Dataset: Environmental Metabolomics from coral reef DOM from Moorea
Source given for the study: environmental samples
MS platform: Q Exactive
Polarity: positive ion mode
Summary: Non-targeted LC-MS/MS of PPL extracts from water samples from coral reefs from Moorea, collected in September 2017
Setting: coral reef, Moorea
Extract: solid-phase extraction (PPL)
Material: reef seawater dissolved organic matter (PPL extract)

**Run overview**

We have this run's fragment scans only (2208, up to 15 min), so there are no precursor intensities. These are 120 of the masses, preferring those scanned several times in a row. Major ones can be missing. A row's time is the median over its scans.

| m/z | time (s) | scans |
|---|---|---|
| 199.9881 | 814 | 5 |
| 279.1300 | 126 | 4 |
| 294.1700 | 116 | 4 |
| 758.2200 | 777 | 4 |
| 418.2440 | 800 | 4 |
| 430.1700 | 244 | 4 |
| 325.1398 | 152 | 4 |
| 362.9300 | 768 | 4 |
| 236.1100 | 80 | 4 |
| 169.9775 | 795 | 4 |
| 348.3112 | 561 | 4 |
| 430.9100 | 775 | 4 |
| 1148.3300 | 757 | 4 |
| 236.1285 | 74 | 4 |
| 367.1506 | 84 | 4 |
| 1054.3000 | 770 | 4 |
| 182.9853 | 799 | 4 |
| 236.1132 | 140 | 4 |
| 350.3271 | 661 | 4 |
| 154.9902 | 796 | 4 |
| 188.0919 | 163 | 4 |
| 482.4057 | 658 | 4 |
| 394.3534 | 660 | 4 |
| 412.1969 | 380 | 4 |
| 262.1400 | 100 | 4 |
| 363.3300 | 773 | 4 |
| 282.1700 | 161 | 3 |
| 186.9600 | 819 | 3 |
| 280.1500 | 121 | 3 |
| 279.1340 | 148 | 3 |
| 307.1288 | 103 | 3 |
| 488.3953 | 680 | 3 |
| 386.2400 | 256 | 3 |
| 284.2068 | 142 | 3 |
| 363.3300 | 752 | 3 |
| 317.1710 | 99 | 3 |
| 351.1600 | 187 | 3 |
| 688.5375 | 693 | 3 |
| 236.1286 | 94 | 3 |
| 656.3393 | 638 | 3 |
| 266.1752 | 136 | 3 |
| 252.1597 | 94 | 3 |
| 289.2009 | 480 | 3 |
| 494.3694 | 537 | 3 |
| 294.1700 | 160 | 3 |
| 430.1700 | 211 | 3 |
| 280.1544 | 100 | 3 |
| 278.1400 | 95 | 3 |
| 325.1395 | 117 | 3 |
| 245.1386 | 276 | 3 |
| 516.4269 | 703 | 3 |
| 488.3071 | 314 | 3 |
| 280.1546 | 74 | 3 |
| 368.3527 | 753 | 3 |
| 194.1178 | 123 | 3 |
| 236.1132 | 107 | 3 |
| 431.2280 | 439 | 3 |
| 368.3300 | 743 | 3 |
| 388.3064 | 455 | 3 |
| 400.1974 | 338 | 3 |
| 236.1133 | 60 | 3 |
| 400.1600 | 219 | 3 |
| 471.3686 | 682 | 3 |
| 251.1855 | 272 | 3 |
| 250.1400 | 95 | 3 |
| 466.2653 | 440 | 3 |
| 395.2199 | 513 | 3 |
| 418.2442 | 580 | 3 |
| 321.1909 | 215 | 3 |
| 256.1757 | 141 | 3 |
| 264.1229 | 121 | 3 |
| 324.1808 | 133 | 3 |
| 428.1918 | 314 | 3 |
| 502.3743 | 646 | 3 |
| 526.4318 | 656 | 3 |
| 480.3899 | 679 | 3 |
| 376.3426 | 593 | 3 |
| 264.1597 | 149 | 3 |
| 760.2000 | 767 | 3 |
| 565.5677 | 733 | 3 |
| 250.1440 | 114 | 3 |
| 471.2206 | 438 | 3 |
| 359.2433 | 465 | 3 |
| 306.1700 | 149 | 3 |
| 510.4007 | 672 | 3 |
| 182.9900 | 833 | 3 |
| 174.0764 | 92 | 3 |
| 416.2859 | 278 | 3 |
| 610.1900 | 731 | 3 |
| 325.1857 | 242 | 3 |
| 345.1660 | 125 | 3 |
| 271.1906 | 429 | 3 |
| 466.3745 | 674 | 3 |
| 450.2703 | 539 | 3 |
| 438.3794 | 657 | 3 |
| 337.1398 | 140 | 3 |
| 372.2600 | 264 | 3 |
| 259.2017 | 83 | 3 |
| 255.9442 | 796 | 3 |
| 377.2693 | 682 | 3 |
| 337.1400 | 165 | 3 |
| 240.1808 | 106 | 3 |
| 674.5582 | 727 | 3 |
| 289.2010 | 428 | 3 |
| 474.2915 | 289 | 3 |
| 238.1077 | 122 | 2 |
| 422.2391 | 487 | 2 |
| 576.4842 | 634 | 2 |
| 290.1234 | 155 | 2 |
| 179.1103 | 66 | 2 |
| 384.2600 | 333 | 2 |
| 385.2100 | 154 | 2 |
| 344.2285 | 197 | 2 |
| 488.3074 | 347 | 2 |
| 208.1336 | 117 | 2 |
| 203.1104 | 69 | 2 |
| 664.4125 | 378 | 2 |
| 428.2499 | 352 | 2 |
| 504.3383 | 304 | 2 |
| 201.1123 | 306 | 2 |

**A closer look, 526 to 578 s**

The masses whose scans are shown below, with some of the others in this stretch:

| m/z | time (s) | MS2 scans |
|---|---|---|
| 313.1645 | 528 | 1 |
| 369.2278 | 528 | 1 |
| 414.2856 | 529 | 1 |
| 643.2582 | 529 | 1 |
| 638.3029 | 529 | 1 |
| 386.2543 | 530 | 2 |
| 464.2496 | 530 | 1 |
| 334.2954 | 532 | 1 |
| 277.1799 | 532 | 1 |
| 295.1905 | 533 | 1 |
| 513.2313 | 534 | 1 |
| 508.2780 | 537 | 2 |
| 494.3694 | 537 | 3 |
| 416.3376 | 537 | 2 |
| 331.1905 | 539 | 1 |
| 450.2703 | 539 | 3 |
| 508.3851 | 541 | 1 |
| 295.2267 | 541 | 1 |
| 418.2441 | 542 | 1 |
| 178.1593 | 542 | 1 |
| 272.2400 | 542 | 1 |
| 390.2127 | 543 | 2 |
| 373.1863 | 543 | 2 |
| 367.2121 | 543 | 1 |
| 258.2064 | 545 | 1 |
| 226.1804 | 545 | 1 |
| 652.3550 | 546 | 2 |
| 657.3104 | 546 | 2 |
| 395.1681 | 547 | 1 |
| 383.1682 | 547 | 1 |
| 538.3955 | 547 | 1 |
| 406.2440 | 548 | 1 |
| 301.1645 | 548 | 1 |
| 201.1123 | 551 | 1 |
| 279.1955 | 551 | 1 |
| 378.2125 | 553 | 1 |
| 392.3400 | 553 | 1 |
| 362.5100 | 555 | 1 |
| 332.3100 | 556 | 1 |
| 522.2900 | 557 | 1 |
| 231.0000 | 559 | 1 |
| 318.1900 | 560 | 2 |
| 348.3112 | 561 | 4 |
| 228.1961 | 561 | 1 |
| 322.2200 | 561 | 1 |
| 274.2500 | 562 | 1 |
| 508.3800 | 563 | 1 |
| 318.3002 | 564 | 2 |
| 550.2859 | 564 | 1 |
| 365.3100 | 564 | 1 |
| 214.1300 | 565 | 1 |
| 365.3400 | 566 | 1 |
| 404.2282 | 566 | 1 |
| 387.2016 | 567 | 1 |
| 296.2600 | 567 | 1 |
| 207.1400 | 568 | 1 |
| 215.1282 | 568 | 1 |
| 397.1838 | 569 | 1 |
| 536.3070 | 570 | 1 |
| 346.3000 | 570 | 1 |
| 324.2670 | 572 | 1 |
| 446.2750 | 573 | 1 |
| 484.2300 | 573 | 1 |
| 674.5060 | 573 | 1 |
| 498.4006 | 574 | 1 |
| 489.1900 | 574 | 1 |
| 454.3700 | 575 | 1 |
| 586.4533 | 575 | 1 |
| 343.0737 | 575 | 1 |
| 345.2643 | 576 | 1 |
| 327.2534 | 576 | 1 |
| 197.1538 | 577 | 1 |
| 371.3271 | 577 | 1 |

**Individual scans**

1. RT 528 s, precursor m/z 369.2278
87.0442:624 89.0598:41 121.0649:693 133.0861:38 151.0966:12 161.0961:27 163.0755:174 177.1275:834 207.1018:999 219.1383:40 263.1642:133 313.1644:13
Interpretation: The ion is C20H33O6+. Confidence 1.00.
Peak formulas, by exact mass: 263.1642: C16H23O3+; 207.1018: C12H15O3+; 177.1275: C12H17O+; 163.0755: C10H11O2+; 121.0649: C8H9O+; 89.0598: C4H9O2+; 87.0442: C4H7O2+

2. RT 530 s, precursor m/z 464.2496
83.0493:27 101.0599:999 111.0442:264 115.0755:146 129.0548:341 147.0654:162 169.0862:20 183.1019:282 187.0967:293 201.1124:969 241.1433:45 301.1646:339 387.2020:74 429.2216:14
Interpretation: Likely formula C21H34O10 ([M+NH4]+, ion C21H38NO10+). Confidence 0.94. Class: Carboxylic acids and derivatives.
Peak formulas, by exact mass: 387.2020: C19H31O8+ loss of C2H7NO2; 301.1646: C15H25O6+; 241.1433: C13H21O4+; 201.1124: C10H17O4+; 187.0967: C9H15O4+; 183.1019: C10H15O3+; 147.0654: C6H11O4+; 129.0548: C6H9O3+; 115.0755: C6H11O2+; 111.0442: C6H7O2+; 101.0599: C5H9O2+

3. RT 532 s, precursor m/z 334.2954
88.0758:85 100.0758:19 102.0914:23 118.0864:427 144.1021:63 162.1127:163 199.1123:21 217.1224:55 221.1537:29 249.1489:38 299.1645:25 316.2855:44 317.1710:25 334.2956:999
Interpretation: [M+H]+ of C18H39NO4; a weak lead is 1-[bis(2-hydroxyethyl)amino]-3-undecoxypropan-2-ol, CCCCCCCCCCCOCC(O)CN(CCO)CCO or something close to it. Confidence 0.50.
Candidates for C18H39NO4 [M+H]+, with the chance of each: 27% 1-[bis(2-hydroxyethyl)amino]-3-undecoxypropan-2-ol, CCCCCCCCCCCOCC(O)CN(CCO)CCO; 73% none of these
Peak formulas, by exact mass: 334.2956: C18H40NO4+ (precursor); 316.2855: C18H38NO3+ loss of H2O; 162.1127: C7H16NO3+; 144.1021: C7H14NO2+; 118.0864: C5H12NO2+; 102.0914: C5H12NO+; 100.0758: C5H10NO+; 88.0758: C4H10NO+

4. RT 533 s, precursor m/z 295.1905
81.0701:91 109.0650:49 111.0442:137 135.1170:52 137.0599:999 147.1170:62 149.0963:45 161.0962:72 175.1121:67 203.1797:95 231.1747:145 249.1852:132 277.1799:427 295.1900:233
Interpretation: Likely formula C17H26O4 ([M+H]+, ion C17H27O4+). Confidence 0.85.
Peak formulas, by exact mass: 295.1900: C17H27O4+ (precursor); 277.1799: C17H25O3+ loss of H2O; 249.1852: C16H25O2+ loss of CH2O2; 231.1747: C16H23O+ loss of CH2O2 + H2O; 203.1797: C15H23+ loss of C2H4O4; 175.1121: C12H15O+; 161.0962: C11H13O+; 149.0963: C10H13O+; 147.1170: C11H15+; 137.0599: C8H9O2+; 135.1170: C10H15+; 111.0442: C6H7O2+; 109.0650: C7H9O+; 81.0701: C6H9+

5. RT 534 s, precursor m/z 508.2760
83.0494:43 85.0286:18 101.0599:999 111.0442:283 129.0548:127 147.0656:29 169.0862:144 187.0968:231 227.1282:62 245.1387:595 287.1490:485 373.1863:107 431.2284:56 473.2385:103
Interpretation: Likely formula C23H38O11 ([M+NH4]+, ion C23H42NO11+). Confidence 0.88.
Peak formulas, by exact mass: 473.2385: C23H37O10+ loss of H2O + NH3; 431.2284: C21H35O9+ loss of C2H7NO2; 373.1863: C18H29O8+; 287.1490: C14H23O6+; 245.1387: C12H21O5+; 227.1282: C12H19O4+; 187.0968: C9H15O4+; 169.0862: C9H13O3+; 129.0548: C6H9O3+; 111.0442: C6H7O2+; 101.0599: C5H9O2+; 83.0494: C5H7O+

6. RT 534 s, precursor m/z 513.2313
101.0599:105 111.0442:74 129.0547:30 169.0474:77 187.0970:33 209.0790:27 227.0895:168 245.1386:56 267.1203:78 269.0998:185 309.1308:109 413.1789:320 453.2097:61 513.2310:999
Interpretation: Likely formula C23H38O11 ([M+Na]+, ion C23H38NaO11+). Confidence 0.97.
Peak formulas, by exact mass: 513.2310: C23H38NaO11+ (precursor); 453.2097: C21H34NaO9+ loss of C2H4O2; 413.1789: C18H30NaO9+; 309.1308: C14H22NaO6+; 269.0998: C11H18NaO6+; 267.1203: C12H20NaO5+; 245.1386: C12H21O5+; 227.0895: C9H16NaO5+; 209.0790: C9H14NaO4+; 187.0970: C9H15O4+; 169.0474: C6H10NaO4+; 129.0547: C6H9O3+; 111.0442: C6H7O2+; 101.0599: C5H9O2+

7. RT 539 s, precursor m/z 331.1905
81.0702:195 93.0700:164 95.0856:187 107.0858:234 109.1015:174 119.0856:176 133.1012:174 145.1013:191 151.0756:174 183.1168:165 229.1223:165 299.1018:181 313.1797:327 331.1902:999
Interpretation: The ion is C20H27O4+. Confidence 0.99.
Peak formulas, by exact mass: 331.1902: C20H27O4+ (precursor); 313.1797: C20H25O3+ loss of H2O; 229.1223: C15H17O2+; 183.1168: C14H15+; 151.0756: C9H11O2+; 145.1013: C11H13+; 133.1012: C10H13+; 119.0856: C9H11+; 109.1015: C8H13+; 107.0858: C8H11+; 95.0856: C7H11+; 93.0700: C7H9+; 81.0702: C6H9+

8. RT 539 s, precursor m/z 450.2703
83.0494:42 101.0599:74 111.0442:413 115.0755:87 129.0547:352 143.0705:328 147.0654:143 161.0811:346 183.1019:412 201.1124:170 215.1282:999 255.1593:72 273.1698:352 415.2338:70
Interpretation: Likely formula C21H36O9 ([M+NH4]+, ion C21H40NO9+). Confidence 0.96.
Peak formulas, by exact mass: 415.2338: C21H35O8+ loss of H2O + NH3; 273.1698: C14H25O5+; 255.1593: C14H23O4+; 215.1282: C11H19O4+; 201.1124: C10H17O4+; 183.1019: C10H15O3+; 161.0811: C7H13O4+; 147.0654: C6H11O4+; 143.0705: C7H11O3+; 129.0547: C6H9O3+; 115.0755: C6H11O2+; 111.0442: C6H7O2+; 101.0599: C5H9O2+; 83.0494: C5H7O+

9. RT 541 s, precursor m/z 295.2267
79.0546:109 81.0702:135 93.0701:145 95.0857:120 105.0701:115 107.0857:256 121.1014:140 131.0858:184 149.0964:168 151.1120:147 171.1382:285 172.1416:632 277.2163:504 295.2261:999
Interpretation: The ion is C18H31O3+. Confidence 1.00.
Peak formulas, by exact mass: 295.2261: C18H31O3+ (precursor); 277.2163: C18H29O2+ loss of H2O; 171.1382: C10H19O2+; 151.1120: C10H15O+; 149.0964: C10H13O+; 131.0858: C10H11+; 121.1014: C9H13+; 107.0857: C8H11+; 105.0701: C8H9+; 95.0857: C7H11+; 93.0701: C7H9+; 81.0702: C6H9+; 79.0546: C6H7+

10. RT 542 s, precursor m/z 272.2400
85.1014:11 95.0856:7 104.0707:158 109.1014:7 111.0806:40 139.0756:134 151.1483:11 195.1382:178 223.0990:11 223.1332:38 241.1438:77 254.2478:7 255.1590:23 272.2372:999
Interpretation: Low-mass fragments fit 85.1014 C6H13+.

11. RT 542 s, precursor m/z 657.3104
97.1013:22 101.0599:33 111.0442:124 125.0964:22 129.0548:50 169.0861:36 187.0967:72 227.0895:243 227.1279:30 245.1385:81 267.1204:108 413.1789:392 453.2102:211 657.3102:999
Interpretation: Likely formula C30H50O14 ([M+Na]+, ion C30H50NaO14+). Confidence 0.96. Class: Carboxylic acids and derivatives.
Peak formulas, by exact mass: 657.3102: C30H50NaO14+ (precursor); 453.2102: C21H34NaO9+; 413.1789: C18H30NaO9+; 267.1204: C12H20NaO5+; 245.1385: C12H21O5+; 227.1279: C12H19O4+; 227.0895: C9H16NaO5+; 187.0967: C9H15O4+; 169.0861: C9H13O3+; 129.0548: C6H9O3+; 125.0964: C8H13O+; 111.0442: C6H7O2+; 101.0599: C5H9O2+; 97.1013: C7H13+

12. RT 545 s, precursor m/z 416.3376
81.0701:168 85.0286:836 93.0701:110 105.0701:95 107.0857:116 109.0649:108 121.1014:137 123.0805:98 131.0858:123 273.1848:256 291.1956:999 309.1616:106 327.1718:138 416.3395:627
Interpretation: Ion formula probably C23H46NO5+. A better scan would help confirm this. Confidence 0.77.
Peak formulas, by exact mass: 416.3395: C23H46NO5+ (precursor); 131.0858: C10H11+; 123.0805: C8H11O+; 121.1014: C9H13+; 109.0649: C7H9O+; 107.0857: C8H11+; 105.0701: C8H9+; 93.0701: C7H9+; 85.0286: C4H5O2+; 81.0701: C6H9+

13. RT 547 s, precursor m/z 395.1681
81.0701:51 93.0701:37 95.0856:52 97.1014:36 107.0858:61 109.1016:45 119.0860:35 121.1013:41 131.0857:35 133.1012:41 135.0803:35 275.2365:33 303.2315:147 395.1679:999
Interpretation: Likely formula C18H28O8 ([M+Na]+, ion C18H28NaO8+). This ion alone may not settle the call. Confidence 0.90.
Peak formulas, by exact mass: 395.1679: C18H28NaO8+ (precursor); 135.0803: C9H11O+; 133.1012: C10H13+; 131.0857: C10H11+; 121.1013: C9H13+; 119.0860: C9H11+; 109.1016: C8H13+; 107.0858: C8H11+; 97.1014: C7H13+; 95.0856: C7H11+; 93.0701: C7H9+; 81.0701: C6H9+

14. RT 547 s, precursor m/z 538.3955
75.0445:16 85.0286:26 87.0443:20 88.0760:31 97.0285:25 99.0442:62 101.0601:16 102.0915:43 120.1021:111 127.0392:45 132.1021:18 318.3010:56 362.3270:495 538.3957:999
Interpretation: Tentative formulas, best first: C27H56NO9+ 0.71. If C27H56NO9+: peaks explained: 362.3270 C20H44NO4+, 318.3010 C18H40NO3+, 127.0392 C6H7O3+, 99.0442 C5H7O2+, 97.0285 C5H5O2+, 87.0443 C4H7O2+, 85.0286 C4H5O2+.

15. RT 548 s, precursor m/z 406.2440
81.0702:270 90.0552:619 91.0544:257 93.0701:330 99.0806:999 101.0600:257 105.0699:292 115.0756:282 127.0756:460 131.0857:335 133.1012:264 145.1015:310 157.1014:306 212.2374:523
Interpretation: Ion formula probably C19H36NO8+. Confidence 0.81.
Peak formulas, by exact mass: 212.2374: C14H30N+; 157.1014: C12H13+; 145.1015: C11H13+; 133.1012: C10H13+; 131.0857: C10H11+; 127.0756: C7H11O2+; 115.0756: C6H11O2+; 105.0699: C8H9+; 101.0600: C5H9O2+; 99.0806: C6H11O+; 93.0701: C7H9+; 91.0544: C7H7+; 90.0552: C3H8NO2+; 81.0702: C6H9+

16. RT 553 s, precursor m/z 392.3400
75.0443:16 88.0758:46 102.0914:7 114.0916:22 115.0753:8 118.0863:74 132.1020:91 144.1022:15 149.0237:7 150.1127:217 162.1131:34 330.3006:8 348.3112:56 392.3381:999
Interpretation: Ion formula probably C21H46NO5+. Confidence 0.52.
Peak formulas, by exact mass: 392.3381: C21H46NO5+ (precursor); 348.3112: C19H42NO4+ loss of C2H4O; 162.1131: C7H16NO3+; 150.1127: C6H16NO3+; 144.1022: C7H14NO2+; 132.1020: C6H14NO2+; 118.0863: C5H12NO2+; 114.0916: C6H12NO+; 88.0758: C4H10NO+; 75.0443: C3H7O2+

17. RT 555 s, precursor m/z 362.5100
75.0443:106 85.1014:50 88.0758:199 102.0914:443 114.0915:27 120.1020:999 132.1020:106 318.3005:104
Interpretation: Low-mass fragments fit 132.1020 C6H14NO2+, 120.1020 C5H14NO2+, 102.0914 C5H12NO+, 88.0758 C4H10NO+, 85.1014 C6H13+, 75.0443 C3H7O2+.

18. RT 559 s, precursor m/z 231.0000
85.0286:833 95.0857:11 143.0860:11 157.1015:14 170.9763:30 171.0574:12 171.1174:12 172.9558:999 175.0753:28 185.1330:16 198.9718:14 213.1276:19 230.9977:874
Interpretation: Likely formula C10H8Cl2O2 ([M+H]+, ion C10H9Cl2O2+). Confidence 0.78.
Candidates for C10H8Cl2O2 [M+H]+, with the chance of each: 6% 1-(2,4-dichlorophenyl)butane-1,3-dione, CC(=O)CC(=O)c1ccc(Cl)cc1Cl; 5% 1-(2,6-dichlorophenyl)butane-1,3-dione, CC(=O)CC(=O)c1c(Cl)cccc1Cl; 89% none of these
Peak formulas, by exact mass: 230.9977: C10H9Cl2O2+ (precursor); 172.9558: C7H3Cl2O+ loss of C3H6O; 85.0286: C4H5O2+

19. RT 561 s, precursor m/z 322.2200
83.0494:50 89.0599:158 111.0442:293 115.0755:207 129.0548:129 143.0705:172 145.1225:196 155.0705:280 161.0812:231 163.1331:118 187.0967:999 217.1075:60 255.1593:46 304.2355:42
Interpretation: Low-mass fragments fit 115.0755 C6H11O2+, 111.0442 C6H7O2+, 89.0599 C4H9O2+, 83.0494 C5H7O+. Often a marker: 89.0599 (polyethylene glycol unit); isomers are possible.

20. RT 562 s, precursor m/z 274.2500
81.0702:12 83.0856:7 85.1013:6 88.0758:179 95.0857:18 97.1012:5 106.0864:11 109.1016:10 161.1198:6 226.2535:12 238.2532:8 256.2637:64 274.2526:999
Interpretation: Low-mass fragments fit 109.1016 C8H13+, 106.0864 C4H12NO2+, 95.0857 C7H11+, 88.0758 C4H10NO+, 81.0702 C6H9+.

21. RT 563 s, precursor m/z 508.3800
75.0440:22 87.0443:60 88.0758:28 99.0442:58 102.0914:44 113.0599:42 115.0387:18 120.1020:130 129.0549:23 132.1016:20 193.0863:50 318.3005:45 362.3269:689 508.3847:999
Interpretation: Low-mass fragments fit 120.1020 C5H14NO2+, 113.0599 C6H9O2+, 102.0914 C5H12NO+, 99.0442 C5H7O2+, 87.0443 C4H7O2+.

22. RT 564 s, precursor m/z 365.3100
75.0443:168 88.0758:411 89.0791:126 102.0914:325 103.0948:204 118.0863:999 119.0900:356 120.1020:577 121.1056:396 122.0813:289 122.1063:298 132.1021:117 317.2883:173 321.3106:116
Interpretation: Low-mass fragments fit 132.1021 C6H14NO2+, 122.0813 C4H12NO3+, 120.1020 C5H14NO2+, 118.0863 C5H12NO2+, 102.0914 C5H12NO+, 88.0758 C4H10NO+, 75.0443 C3H7O2+.

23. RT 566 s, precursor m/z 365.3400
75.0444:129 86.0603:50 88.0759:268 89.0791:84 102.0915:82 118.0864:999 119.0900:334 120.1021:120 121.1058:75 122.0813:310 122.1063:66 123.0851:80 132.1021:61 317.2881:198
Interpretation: Low-mass fragments fit 132.1021 C6H14NO2+, 122.0813 C4H12NO3+, 120.1021 C5H14NO2+, 118.0864 C5H12NO2+, 102.0915 C5H12NO+, 88.0759 C4H10NO+, 75.0444 C3H7O2+.

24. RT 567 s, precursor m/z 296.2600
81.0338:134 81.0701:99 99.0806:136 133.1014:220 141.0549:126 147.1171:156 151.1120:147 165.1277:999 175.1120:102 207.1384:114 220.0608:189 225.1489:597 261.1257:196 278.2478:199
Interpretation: Ion formula probably C18H34NO2+. Confidence 0.70.
Peak formulas, by exact mass: 278.2478: C18H32NO+ loss of H2O; 165.1277: C11H17O+; 151.1120: C10H15O+; 147.1171: C11H15+; 133.1014: C10H13+; 99.0806: C6H11O+; 81.0701: C6H9+; 81.0338: C5H5O+

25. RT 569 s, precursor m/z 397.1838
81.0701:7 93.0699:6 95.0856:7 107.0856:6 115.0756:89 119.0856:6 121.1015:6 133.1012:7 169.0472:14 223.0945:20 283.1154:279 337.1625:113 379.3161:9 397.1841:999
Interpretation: [M+Na]+ of C18H30O8; a weak lead is bis(4-acetyloxybutan-2-yl) hexanedioate, CC(=O)OCCC(C)OC(=O)CCCCC(=O)OC(C)CCOC(C)=O or something close to it. Confidence 0.50.
Peak formulas, by exact mass: 397.1841: C18H30NaO8+ (precursor); 337.1625: C16H26NaO6+ loss of C2H4O2; 283.1154: C12H20NaO6+; 223.0945: C10H16NaO4+; 169.0472: C6H10NaO4+; 115.0756: C6H11O2+

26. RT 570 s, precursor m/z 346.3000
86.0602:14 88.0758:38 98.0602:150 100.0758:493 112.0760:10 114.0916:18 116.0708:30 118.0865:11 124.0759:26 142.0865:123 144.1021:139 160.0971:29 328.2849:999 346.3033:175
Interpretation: Low-mass fragments fit 144.1021 C7H14NO2+, 142.0865 C7H12NO2+, 100.0758 C5H10NO+, 98.0602 C5H8NO+.

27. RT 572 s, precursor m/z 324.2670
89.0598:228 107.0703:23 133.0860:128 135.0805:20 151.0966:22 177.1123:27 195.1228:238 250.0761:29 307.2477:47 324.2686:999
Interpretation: Low-mass fragments fit 107.0703 C4H11O3+, 89.0598 C4H9O2+. Often a marker: 89.0598 (polyethylene glycol unit); isomers are possible.

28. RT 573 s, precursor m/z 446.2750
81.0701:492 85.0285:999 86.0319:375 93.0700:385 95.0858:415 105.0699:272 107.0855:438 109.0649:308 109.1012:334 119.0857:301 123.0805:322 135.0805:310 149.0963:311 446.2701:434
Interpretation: Ion formula probably C22H40NO8+. A better scan would help confirm this. Confidence 0.65.
Peak formulas, by exact mass: 446.2701: C22H40NO8+ (precursor); 149.0963: C10H13O+; 135.0805: C9H11O+; 123.0805: C8H11O+; 119.0857: C9H11+; 109.1012: C8H13+; 109.0649: C7H9O+; 107.0855: C8H11+; 105.0699: C8H9+; 95.0858: C7H11+; 93.0700: C7H9+; 85.0285: C4H5O2+; 81.0701: C6H9+

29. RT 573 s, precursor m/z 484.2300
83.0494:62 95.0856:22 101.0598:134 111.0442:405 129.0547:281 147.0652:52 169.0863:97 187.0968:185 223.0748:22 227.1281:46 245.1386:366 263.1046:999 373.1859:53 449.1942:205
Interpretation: Low-mass fragments fit 169.0863 C9H13O3+, 147.0652 C6H11O4+, 129.0547 C6H9O3+, 111.0442 C6H7O2+, 101.0598 C5H9O2+, 83.0494 C5H7O+.

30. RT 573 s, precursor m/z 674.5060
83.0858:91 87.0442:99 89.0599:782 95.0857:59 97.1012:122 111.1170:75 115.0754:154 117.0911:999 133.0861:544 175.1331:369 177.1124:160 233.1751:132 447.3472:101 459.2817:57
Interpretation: [M+NH4]+ of C33H68O12; probably PPG (11), CC(O)COC(C)COC(C)COC(C)COC(C)COC(C)COC(C)COC(C)COC(C)COC(C)COC(C)CO or a near isomer. Confidence 0.74. Class: Organooxygen compounds.
Candidates for C33H68O12 [M+NH4]+, with the chance of each: 49% PPG (11), CC(O)COC(C)COC(C)COC(C)COC(C)COC(C)COC(C)COC(C)COC(C)COC(C)COC(C)CO; 51% none of these
Peak formulas, by exact mass: 459.2817: C20H43O11+; 233.1751: C12H25O4+; 177.1124: C8H17O4+; 175.1331: C9H19O3+; 133.0861: C6H13O3+; 117.0911: C6H13O2+; 115.0754: C6H11O2+; 111.1170: C8H15+; 97.1012: C7H13+; 95.0857: C7H11+; 89.0599: C4H9O2+; 87.0442: C4H7O2+; 83.0858: C6H11+

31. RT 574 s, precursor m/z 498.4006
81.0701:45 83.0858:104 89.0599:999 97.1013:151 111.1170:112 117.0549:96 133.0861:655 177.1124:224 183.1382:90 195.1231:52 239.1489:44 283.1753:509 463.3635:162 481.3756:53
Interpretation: Ion formula probably C25H56NO8+. Confidence 0.67.
Candidates for C25H52O8 [M+NH4]+, with the chance of each: 9% OCCCCCCCCCCCCCOCCOCCOCCOCCOCCOCCO (in silico); 3% CCCCCCCCCCCC(O)COCCOCCOCCOCCOCCOCCO (in silico); 88% none of these
Peak formulas, by exact mass: 463.3635: C25H51O7+ loss of H2O + NH3; 283.1753: C12H27O7+; 239.1489: C10H23O6+; 195.1231: C8H19O5+; 183.1382: C11H19O2+; 177.1124: C8H17O4+; 133.0861: C6H13O3+; 117.0549: C5H9O3+; 111.1170: C8H15+; 97.1013: C7H13+; 89.0599: C4H9O2+; 83.0858: C6H11+; 81.0701: C6H9+

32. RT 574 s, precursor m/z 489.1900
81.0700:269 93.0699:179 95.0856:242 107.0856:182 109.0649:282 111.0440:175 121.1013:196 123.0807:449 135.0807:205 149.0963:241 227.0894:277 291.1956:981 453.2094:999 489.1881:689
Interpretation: Low-mass fragments fit 149.0963 C10H13O+, 135.0807 C9H11O+, 123.0807 C8H11O+, 121.1013 C9H13+, 111.0440 C6H7O2+, 109.0649 C7H9O+, 107.0856 C8H11+, 95.0856 C7H11+, 93.0699 C7H9+, 81.0700 C6H9+.

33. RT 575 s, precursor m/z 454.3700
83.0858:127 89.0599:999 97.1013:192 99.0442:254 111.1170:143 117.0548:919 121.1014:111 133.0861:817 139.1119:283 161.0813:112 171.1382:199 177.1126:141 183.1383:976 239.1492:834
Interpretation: Low-mass fragments fit 171.1382 C10H19O2+, 161.0813 C7H13O4+, 139.1119 C9H15O+, 133.0861 C6H13O3+, 121.1014 C9H13+, 117.0548 C5H9O3+, 111.1170 C8H15+, 99.0442 C5H7O2+, 97.1013 C7H13+, 89.0599 C4H9O2+, 83.0858 C6H11+. Often a marker: 133.0861 (polyethylene glycol unit), 89.0599 (polyethylene glycol unit); isomers are possible.

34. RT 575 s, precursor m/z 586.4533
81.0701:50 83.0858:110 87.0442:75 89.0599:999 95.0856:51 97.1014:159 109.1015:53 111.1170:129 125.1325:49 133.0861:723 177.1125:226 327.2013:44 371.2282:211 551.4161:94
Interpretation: [M+NH4]+ of C29H60O10; a weak lead is CCCCCCCCCCCOCCOCCOCCOCCOCCOCCOCCOCCOCCO or something close to it. Confidence 0.52. Class: Organooxygen compounds.
Candidates for C29H60O10 [M+NH4]+, with the chance of each: 38% CCCCCCCCCCCOCCOCCOCCOCCOCCOCCOCCOCCOCCO; 62% none of these
Peak formulas, by exact mass: 551.4161: C29H59O9+ loss of H2O + NH3; 371.2282: C16H35O9+; 327.2013: C14H31O8+; 177.1125: C8H17O4+; 133.0861: C6H13O3+; 125.1325: C9H17+; 111.1170: C8H15+; 109.1015: C8H13+; 97.1014: C7H13+; 95.0856: C7H11+; 89.0599: C4H9O2+; 87.0442: C4H7O2+; 83.0858: C6H11+; 81.0701: C6H9+

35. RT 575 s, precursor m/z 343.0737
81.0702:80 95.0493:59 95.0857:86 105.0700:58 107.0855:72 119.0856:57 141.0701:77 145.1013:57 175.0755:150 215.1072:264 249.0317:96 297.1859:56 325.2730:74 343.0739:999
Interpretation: Tentative formulas, best first: C19H16ClO4+ 0.22. Low-mass fragments fit 145.1013 C11H13+, 141.0701 C11H9+, 119.0856 C9H11+, 107.0855 C8H11+, 105.0700 C8H9+, 95.0857 C7H11+, 95.0493 C6H7O+, 81.0702 C6H9+.

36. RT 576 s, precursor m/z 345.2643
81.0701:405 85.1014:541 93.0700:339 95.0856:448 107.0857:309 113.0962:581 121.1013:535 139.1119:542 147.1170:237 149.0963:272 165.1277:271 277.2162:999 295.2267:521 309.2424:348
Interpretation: A weak lead: FA 18:1;O3 methyl ester, C19H36O5, [M+H]+. Confidence 0.54.
Peak formulas, by exact mass: 309.2424: C19H33O3+ loss of 2 H2O; 295.2267: C18H31O3+; 277.2162: C18H29O2+; 165.1277: C11H17O+; 149.0963: C10H13O+; 147.1170: C11H15+; 139.1119: C9H15O+; 121.1013: C9H13+; 113.0962: C7H13O+; 107.0857: C8H11+; 95.0856: C7H11+; 93.0700: C7H9+; 85.1014: C6H13+; 81.0701: C6H9+

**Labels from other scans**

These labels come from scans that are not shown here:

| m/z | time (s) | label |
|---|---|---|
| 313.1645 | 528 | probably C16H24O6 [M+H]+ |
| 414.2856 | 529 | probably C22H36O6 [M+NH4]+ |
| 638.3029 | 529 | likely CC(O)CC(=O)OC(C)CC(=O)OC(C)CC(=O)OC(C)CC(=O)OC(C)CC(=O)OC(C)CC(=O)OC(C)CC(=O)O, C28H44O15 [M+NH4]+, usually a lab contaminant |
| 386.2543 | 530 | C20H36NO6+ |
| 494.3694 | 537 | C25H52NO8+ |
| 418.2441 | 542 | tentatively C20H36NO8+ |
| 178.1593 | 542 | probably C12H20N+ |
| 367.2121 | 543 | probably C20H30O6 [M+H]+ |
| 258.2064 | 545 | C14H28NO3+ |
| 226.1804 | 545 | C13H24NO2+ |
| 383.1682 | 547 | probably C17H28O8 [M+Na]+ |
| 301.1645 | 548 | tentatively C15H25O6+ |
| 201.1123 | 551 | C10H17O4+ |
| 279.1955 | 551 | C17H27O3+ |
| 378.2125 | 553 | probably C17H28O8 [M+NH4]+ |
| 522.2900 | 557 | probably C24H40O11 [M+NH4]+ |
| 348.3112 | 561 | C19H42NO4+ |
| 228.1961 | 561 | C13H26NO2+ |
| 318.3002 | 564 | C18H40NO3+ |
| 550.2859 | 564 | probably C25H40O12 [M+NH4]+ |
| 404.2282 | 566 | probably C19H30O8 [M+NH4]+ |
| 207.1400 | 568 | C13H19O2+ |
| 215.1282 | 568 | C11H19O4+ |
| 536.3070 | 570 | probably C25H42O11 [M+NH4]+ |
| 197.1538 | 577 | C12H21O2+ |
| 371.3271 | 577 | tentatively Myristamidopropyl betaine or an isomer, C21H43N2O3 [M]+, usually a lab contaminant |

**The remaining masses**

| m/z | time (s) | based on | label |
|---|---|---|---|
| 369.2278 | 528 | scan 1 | C20H33O6+ |
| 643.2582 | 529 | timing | probably [M+Na]+ of the molecule that gives 638.3029 (C28H44O15), usually a lab contaminant |
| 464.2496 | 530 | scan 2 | probably C21H34O10 [M+NH4]+ |
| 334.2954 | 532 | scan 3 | tentatively 1-[bis(2-hydroxyethyl)amino]-3-undecoxypropan-2-ol or an isomer, C18H39NO4 [M+H]+ |
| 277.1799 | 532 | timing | probably [M+H-H2O]+ of the molecule that gives 295.1905 (C17H26O4) |
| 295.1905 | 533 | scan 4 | probably C17H26O4 [M+H]+ |
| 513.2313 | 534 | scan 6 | probably C23H38O11 [M+Na]+ |
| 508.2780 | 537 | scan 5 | probably C23H38O11 [M+NH4]+ |
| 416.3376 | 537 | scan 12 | tentatively C23H46NO5+ |
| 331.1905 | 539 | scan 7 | C20H27O4+ |
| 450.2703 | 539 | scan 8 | probably C21H36O9 [M+NH4]+ |
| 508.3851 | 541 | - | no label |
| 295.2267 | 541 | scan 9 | C18H31O3+ |
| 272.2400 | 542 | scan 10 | no label |
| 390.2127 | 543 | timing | probably [M+NH4]+ of the molecule that gives 395.1681 (C18H28O8) |
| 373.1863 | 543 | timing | probably [M+H]+ of the molecule that gives 395.1681 (C18H28O8) |
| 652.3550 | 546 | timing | probably [M+NH4]+ of the molecule that gives 657.3104 (C30H50O14) |
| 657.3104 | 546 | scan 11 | probably C30H50O14 [M+Na]+ |
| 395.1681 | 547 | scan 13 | probably C18H28O8 [M+Na]+ |
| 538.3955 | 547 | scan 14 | no label |
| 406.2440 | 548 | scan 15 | tentatively C19H36NO8+ |
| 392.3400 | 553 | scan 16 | tentatively C21H46NO5+ |
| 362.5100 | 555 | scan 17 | no label |
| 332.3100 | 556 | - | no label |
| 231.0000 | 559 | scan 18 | probably C10H8Cl2O2 [M+H]+ |
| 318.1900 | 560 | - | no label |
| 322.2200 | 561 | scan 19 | no label |
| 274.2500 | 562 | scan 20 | no label |
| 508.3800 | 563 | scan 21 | no label |
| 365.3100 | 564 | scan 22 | no label |
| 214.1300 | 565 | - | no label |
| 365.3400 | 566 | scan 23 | no label |
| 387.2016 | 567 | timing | probably [M+H]+ of the molecule that gives 404.2282 (C19H30O8) |
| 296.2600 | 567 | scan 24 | tentatively C18H34NO2+ |
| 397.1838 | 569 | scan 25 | tentatively bis(4-acetyloxybutan-2-yl) hexanedioate or an isomer, C18H30O8 [M+Na]+ |
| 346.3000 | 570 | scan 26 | no label |
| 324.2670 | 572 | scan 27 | no label |
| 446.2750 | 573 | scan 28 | tentatively C22H40NO8+ |
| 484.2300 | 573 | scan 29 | no label |
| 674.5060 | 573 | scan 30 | likely PPG (11) or an isomer, C33H68O12 [M+NH4]+, usually a lab contaminant |
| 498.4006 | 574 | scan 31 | tentatively C25H56NO8+ |
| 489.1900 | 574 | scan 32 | no label |
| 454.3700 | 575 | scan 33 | no label |
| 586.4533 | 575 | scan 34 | tentatively CCCCCCCCCCCOCCOCCOCCOCCOCCOCCOCCOCCOCCO or an isomer, C29H60O10 [M+NH4]+, usually a lab contaminant |
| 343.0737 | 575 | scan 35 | no label |
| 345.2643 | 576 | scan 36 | tentatively FA 18:1;O3 methyl ester, C19H36O5 [M+H]+ |
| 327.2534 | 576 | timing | probably [M+H-H2O]+ of the molecule that gives 345.2643 (tentatively FA 18:1;O3 methyl ester) |

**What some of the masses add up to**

- At 529 s, 2 masses probably come from one molecule, likely CC(O)CC(=O)OC(C)CC(=O)OC(C)CC(=O)OC(C)CC(=O)OC(C)CC(=O)OC(C)CC(=O)OC(C)CC(=O)O (C28H44O15), usually a lab contaminant: 638.3029 [M+NH4]+ and 643.2582 [M+Na]+.
- At 533 s, 2 masses probably come from one molecule, C17H26O4: 295.1905 [M+H]+ and 277.1799 [M+H-H2O]+.
- At 546 s, 2 masses probably come from one molecule, C30H50O14: 657.3104 [M+Na]+ and 652.3550 [M+NH4]+.
- At 547 s, 3 masses probably come from one molecule, C18H28O8: 395.1681 [M+Na]+, 373.1863 [M+H]+ and 390.2127 [M+NH4]+.
- At 566 s, 2 masses probably come from one molecule, C19H30O8: 404.2282 [M+NH4]+ and 387.2016 [M+H]+.
- At 576 s, 2 masses probably come from one molecule, tentatively FA 18:1;O3 methyl ester (C19H36O5): 345.2643 [M+H]+ and 327.2534 [M+H-H2O]+.